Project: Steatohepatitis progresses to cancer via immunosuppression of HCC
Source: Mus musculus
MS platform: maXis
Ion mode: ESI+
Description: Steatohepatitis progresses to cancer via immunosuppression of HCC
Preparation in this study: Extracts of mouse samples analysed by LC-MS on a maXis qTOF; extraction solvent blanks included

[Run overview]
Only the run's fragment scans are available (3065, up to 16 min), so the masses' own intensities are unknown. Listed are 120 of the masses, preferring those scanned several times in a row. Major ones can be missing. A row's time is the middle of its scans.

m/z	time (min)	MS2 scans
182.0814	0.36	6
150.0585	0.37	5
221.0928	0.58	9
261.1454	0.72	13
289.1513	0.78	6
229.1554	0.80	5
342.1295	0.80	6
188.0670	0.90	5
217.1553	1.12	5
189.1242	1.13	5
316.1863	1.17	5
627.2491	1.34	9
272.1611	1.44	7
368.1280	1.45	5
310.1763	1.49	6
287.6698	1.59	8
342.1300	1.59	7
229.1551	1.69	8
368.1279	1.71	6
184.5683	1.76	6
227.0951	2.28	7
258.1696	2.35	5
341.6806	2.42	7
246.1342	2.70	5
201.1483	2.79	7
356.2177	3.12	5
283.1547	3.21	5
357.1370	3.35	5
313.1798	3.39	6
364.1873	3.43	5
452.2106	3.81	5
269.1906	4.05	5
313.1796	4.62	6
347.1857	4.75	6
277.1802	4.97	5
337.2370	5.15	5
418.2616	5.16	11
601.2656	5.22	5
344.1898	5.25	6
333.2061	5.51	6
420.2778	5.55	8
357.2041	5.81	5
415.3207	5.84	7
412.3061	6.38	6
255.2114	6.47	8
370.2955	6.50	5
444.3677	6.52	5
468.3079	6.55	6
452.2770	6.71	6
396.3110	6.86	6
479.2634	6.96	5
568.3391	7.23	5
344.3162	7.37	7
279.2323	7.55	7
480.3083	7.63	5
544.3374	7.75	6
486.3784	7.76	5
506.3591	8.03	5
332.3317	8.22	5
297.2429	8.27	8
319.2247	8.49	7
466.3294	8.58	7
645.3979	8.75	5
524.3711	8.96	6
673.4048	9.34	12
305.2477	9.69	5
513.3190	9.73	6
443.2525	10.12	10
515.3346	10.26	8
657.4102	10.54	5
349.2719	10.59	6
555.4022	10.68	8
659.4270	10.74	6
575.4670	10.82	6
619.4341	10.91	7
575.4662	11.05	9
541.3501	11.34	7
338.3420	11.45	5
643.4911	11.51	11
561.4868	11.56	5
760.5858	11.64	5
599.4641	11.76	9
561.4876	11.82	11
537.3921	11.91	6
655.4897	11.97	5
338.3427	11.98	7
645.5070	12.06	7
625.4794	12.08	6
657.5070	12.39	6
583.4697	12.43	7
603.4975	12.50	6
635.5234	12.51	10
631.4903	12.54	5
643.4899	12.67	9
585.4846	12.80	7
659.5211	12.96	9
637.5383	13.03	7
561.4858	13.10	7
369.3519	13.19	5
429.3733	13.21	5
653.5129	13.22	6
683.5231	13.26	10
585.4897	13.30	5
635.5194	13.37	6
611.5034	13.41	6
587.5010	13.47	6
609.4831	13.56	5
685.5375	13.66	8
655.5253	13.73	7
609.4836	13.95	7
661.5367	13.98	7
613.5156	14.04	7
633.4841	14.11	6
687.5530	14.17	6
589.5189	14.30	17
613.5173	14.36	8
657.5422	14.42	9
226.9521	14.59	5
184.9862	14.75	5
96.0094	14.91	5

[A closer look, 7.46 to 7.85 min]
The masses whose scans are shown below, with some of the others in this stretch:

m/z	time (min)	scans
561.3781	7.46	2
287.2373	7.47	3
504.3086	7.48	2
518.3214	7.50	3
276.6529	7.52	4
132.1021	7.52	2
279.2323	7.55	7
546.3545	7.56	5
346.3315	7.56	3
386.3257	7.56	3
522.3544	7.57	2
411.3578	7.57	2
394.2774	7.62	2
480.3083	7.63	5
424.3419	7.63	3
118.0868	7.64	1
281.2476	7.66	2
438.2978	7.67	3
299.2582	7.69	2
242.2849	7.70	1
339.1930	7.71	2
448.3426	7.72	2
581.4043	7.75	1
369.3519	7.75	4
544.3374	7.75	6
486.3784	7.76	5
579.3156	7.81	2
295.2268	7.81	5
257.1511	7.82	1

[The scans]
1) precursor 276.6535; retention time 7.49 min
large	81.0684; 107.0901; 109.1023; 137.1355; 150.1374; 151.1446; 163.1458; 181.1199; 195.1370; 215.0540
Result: No confident match or formula.

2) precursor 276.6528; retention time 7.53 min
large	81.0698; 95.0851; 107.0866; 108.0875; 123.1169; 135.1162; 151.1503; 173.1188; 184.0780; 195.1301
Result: No confident match or formula.

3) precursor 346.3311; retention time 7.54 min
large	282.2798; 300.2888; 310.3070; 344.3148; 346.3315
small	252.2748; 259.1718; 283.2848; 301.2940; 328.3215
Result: Best ion formula, uncertain: C20H44NO3+. This scan alone may not settle the call.

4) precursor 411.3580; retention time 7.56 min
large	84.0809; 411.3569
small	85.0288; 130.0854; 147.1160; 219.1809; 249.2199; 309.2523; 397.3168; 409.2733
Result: A weak lead: FA 18:1 amide of lysine, C24H46N2O3, [M+H]+.

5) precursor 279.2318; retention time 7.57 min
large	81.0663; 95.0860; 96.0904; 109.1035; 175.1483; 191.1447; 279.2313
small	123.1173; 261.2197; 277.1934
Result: Composition C18H31O2+; not identified further.

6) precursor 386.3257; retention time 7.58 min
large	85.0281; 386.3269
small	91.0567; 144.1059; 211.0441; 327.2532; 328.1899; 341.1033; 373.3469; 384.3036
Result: Best ion formula, uncertain: C22H44NO4+. Likely class: Fatty Acyls.
Assigned peaks:
  386.3269 C22H44NO4+ (precursor)
  327.2532 C19H35O4+
  85.0281 C4H5O2+

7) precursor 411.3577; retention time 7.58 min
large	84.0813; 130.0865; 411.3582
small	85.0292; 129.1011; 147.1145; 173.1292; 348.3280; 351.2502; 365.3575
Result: Likely formula C24H46N2O3 ([M+H]+, ion C24H47N2O3+).

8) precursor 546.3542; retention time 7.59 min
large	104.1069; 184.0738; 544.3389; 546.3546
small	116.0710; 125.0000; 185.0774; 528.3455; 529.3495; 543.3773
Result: A weak lead: LPC 20:3, C28H52NO7P, [M+H]+.
Assigned peaks:
  546.3546 C28H53NO7P+ (precursor)
  528.3455 C28H51NO6P+
  184.0738 C5H15NO4P+
  125.0000 C2H6O4P+
  116.0710 C5H10NO2+
  104.1069 C5H14NO+

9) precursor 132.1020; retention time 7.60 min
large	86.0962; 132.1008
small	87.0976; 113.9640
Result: [M+H]+ of C6H13NO2; a weak lead is Leucine, CC(C)CC(N)C(=O)O or something close to it.
Assigned peaks:
  132.1008 C6H14NO2+ (precursor)
  86.0962 C5H12N+

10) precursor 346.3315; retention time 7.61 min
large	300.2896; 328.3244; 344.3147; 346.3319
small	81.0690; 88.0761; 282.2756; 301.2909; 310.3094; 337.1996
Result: Composition C20H44NO3+; not identified further.

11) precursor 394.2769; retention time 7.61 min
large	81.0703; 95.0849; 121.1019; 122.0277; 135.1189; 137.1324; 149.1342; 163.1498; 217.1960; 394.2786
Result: Composition C23H40NO2S+; not identified further. This scan alone may not settle the call.

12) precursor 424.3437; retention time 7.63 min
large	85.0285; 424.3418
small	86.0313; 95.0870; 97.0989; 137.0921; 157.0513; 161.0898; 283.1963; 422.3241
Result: Composition C25H46NO4+; not identified further. This scan alone may not settle the call.
Assigned peaks:
  424.3418 C25H46NO4+ (precursor)
  85.0285 C4H5O2+

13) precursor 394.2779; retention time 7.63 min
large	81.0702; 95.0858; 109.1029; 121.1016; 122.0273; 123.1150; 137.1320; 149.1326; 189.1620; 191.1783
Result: Likely formula C23H39NO2S ([M+H]+, ion C23H40NO2S+). Likely class: Prenol lipids.
Structure candidates for C23H39NO2S [M+H]+, most likely first:
  S-geranylgeranyl-cysteine, CC(C)=CCCC(C)=CCCC(C)=CCCC(C)=CCSCC(N)C(=O)O, p=38%
  CC(C)=CCCC(C)=CCCC(C)=CCCC(C)=CCNC(CS)C(=O)O, p=3%
  something else, p=59%
Assigned peaks:
  149.1326 C11H17+
  137.1320 C10H17+
  122.0273 C3H8NO2S+
  121.1016 C9H13+
  95.0858 C7H11+
  81.0702 C6H9+

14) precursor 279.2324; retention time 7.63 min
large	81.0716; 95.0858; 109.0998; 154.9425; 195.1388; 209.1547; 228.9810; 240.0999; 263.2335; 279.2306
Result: Best ion formula, uncertain: C18H31O2+. Some main peaks are unassigned, so the spectrum may be mixed.

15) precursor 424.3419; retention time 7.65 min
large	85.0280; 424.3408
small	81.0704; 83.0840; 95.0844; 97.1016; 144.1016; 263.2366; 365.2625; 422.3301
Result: Composition C25H46NO4+; not identified further. Likely class: Fatty Acyls.
Assigned peaks:
  424.3408 C25H46NO4+ (precursor)
  263.2366 C18H31O+
  144.1016 C7H14NO2+
  97.1016 C7H13+
  85.0280 C4H5O2+
  81.0704 C6H9+

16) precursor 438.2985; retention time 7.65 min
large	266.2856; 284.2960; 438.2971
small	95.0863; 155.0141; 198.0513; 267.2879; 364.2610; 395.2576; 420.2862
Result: Likely formula C21H44NO6P ([M+H]+, ion C21H45NO6P+). Likely class: Glycerophospholipids.
Assigned peaks:
  438.2971 C21H45NO6P+ (precursor)
  420.2862 C21H43NO5P+
  395.2576 C19H40O6P+
  364.2610 C18H39NO4P+
  284.2960 C18H38NO+
  266.2856 C18H36N+
  95.0863 C7H11+

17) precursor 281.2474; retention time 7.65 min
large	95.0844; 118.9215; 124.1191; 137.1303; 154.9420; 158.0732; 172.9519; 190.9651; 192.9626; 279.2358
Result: Not annotated.

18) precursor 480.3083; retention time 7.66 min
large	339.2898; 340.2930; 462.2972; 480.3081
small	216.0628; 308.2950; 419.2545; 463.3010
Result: LPE 18:1, C23H46NO7P, [M+H]+; lysophosphatidylethanolamine by its class-specific fragments. Double-bond position and branching are not determined.
Assigned peaks:
  480.3081 C23H47NO7P+ (precursor)
  462.2972 C23H45NO6P+
  419.2545 C21H40O6P+
  339.2898 C21H39O3+
  308.2950 C20H38NO+

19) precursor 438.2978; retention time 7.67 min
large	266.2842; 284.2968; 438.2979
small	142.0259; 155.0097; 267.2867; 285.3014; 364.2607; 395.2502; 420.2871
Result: Likely formula C21H44NO6P ([M+H]+, ion C21H45NO6P+). Likely class: Glycerophospholipids.
Assigned peaks:
  438.2979 C21H45NO6P+ (precursor)
  420.2871 C21H43NO5P+
  364.2607 C18H39NO4P+
  266.2842 C18H36N+
  155.0097 C3H8O5P+
  142.0259 C2H9NO4P+

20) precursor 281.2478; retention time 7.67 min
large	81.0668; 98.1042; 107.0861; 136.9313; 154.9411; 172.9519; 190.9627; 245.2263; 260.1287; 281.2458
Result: Best ion formula, uncertain: C18H33O2+. Some main peaks are unassigned, so the spectrum may be mixed.

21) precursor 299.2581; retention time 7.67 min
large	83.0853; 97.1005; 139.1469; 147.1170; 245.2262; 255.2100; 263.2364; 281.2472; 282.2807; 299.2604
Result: Tentatively FA 18:1+1O, CCCCCCCCC1OC1CCCCCCCC(=O)O (C18H34O3, [M+H]+).

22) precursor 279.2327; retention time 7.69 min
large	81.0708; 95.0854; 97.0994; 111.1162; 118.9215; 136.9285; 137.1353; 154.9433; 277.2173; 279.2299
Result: Low-mass fragments fit 111.1162 C8H15+, 95.0854 C7H11+, 81.0708 C6H9+.

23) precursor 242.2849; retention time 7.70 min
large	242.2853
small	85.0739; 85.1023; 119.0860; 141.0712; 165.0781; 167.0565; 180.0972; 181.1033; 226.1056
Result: Best ion formula, uncertain: C16H36N+. This scan alone may not settle the call.

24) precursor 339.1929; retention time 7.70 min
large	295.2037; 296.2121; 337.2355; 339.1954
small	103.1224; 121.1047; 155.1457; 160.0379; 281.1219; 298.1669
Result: Best ion formula, uncertain: C20H28NaO3+.
Structure candidates for C20H28O3 [M+Na]+, most likely first:
  Pisiferic acid, CC(C)c1cc2c(cc1O)C1(C(=O)O)CCCC(C)(C)C1CC2, p=20%
  something else, p=80%
Assigned peaks:
  339.1954 C20H28NaO3+ (precursor)
  295.2037 C19H28NaO+

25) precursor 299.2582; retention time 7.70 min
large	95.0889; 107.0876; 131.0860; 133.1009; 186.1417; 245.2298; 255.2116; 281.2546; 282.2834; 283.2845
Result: Best ion formula, uncertain: C18H35O3+. Some main peaks are unassigned, so the spectrum may be mixed.

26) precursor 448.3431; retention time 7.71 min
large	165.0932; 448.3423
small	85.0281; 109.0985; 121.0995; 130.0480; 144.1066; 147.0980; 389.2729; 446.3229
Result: Best ion formula, uncertain: C27H46NO4+. This scan alone may not settle the call.

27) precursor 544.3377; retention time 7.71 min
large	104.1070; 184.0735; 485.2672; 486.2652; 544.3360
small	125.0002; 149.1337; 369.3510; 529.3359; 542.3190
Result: Best ion formula, uncertain: C26H52NNaO7P+. Likely class: Glycerophospholipids.
Assigned peaks:
  544.3360 C26H52NNaO7P+ (precursor)
  104.1070 C5H14NO+

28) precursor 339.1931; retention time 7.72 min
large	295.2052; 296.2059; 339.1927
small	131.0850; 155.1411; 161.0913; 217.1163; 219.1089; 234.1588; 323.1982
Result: Best ion formula, uncertain: C20H28NaO3+. This scan alone may not settle the call.

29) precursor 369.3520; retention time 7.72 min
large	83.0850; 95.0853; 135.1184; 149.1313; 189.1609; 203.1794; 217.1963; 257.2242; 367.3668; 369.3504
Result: Composition C27H45+; not identified further.

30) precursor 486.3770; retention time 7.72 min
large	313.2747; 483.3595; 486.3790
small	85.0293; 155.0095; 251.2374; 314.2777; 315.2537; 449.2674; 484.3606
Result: Candidate ion formulas, none certain: C27H52NO6+, score 0.31. Low-mass fragments fit 85.0293 C4H5O2+.

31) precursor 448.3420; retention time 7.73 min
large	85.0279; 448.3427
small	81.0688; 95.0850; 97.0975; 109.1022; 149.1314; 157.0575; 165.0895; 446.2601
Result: Composition C27H46NO4+; not identified further.

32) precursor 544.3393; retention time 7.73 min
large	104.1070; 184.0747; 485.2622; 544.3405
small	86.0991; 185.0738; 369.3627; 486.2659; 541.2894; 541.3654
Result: Best ion formula, uncertain: C28H51NO7P+.

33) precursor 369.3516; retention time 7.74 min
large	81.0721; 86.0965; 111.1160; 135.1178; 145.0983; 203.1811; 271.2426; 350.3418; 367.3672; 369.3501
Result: Low-mass fragments fit 135.1178 C10H15+, 111.1160 C8H15+, 86.0965 C5H12N+.

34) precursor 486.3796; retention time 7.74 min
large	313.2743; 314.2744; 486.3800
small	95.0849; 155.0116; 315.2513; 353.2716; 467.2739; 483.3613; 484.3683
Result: Low-mass fragments fit 95.0849 C7H11+.

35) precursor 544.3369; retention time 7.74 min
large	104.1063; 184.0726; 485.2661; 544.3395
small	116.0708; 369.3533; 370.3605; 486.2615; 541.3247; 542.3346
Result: Composition C26H52NNaO7P+; not identified further. Likely class: Glycerophospholipids.
Assigned peaks:
  544.3395 C26H52NNaO7P+ (precursor)
  486.2615 C22H42NNaO7P+
  485.2661 C23H43NaO7P+
  116.0708 C5H10NO2+
  104.1063 C5H14NO+

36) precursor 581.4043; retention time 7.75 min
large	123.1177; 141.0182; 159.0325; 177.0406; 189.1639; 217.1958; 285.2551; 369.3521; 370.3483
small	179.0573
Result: Composition C33H57O8+; not identified further. Likely class: Steroids and steroid derivatives.
Assigned peaks:
  369.3521 C27H45+
  217.1958 C16H25+
  189.1639 C14H21+
  141.0182 C6H5O4+
  123.1177 C9H15+

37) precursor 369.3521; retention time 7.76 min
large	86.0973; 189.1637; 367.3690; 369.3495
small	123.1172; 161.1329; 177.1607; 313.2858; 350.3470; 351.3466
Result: Low-mass fragments fit 161.1329 C12H17+, 123.1172 C9H15+, 86.0973 C5H12N+.

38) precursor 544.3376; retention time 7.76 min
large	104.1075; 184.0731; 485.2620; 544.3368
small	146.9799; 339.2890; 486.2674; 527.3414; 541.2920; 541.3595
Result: Composition C26H52NNaO7P+; not identified further.
Assigned peaks:
  544.3368 C26H52NNaO7P+ (precursor)
  485.2620 C23H43NaO7P+
  104.1075 C5H14NO+

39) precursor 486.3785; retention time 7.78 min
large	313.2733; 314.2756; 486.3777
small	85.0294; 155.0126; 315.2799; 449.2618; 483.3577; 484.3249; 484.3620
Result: Candidate ion formulas, none certain: C27H52NO6+, score 0.47. Low-mass fragments fit 85.0294 C4H5O2+.

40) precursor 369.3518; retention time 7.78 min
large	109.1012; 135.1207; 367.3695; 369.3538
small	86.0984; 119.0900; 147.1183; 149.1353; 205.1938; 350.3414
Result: Low-mass fragments fit 109.1012 C8H13+.

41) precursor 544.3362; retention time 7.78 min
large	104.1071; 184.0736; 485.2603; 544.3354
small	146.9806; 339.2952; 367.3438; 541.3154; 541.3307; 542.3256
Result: Composition C26H52NNaO7P+; not identified further.

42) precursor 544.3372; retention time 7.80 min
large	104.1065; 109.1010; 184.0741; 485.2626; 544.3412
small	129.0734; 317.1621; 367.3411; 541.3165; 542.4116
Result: Best ion formula, uncertain: C26H52NNaO7P+. Likely class: Glycerophospholipids.
Assigned peaks:
  544.3412 C26H52NNaO7P+ (precursor)
  485.2626 C23H43NaO7P+
  109.1010 C8H13+
  104.1065 C5H14NO+

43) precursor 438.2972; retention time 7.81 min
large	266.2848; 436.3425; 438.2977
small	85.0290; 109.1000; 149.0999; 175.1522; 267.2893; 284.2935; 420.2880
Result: A weak lead: LPE O-16:1, C21H44NO6P, [M+H]+.

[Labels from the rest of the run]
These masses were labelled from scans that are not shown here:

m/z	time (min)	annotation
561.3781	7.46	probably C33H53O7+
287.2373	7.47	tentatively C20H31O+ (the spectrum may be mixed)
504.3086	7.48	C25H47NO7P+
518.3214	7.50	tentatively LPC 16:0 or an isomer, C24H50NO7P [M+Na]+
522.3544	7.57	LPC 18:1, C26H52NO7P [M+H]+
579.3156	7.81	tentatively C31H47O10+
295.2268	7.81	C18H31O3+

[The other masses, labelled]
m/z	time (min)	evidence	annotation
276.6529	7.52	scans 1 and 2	not assigned
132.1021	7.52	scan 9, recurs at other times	tentatively Leucine or an isomer, C6H13NO2 [M+H]+ (perhaps background, or a peak's tail)
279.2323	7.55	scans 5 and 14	probably C18H31O2+
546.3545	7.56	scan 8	tentatively LPC 20:3, C28H52NO7P [M+H]+
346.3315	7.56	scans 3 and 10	tentatively C20H44NO3+
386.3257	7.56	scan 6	tentatively C22H44NO4+
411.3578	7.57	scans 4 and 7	tentatively FA 18:1 amide of lysine, C24H46N2O3 [M+H]+
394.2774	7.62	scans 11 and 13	probably C23H39NO2S [M+H]+
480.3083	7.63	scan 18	LPE 18:1, C23H46NO7P [M+H]+
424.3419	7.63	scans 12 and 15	probably C25H46NO4+
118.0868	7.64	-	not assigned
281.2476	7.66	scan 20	tentatively C18H33O2+ (the spectrum may be mixed)
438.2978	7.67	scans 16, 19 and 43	tentatively LPE O-16:1, C21H44NO6P [M+H]+
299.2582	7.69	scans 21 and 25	tentatively FA 18:1+1O, C18H34O3 [M+H]+
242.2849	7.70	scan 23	tentatively C16H36N+
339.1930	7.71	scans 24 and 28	tentatively C20H28NaO3+
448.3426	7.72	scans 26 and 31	tentatively C27H46NO4+
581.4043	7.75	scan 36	C33H57O8+
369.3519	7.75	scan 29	probably C27H45+
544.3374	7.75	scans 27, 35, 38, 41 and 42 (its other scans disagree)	tentatively C26H52NNaO7P+
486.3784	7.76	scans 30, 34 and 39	not assigned
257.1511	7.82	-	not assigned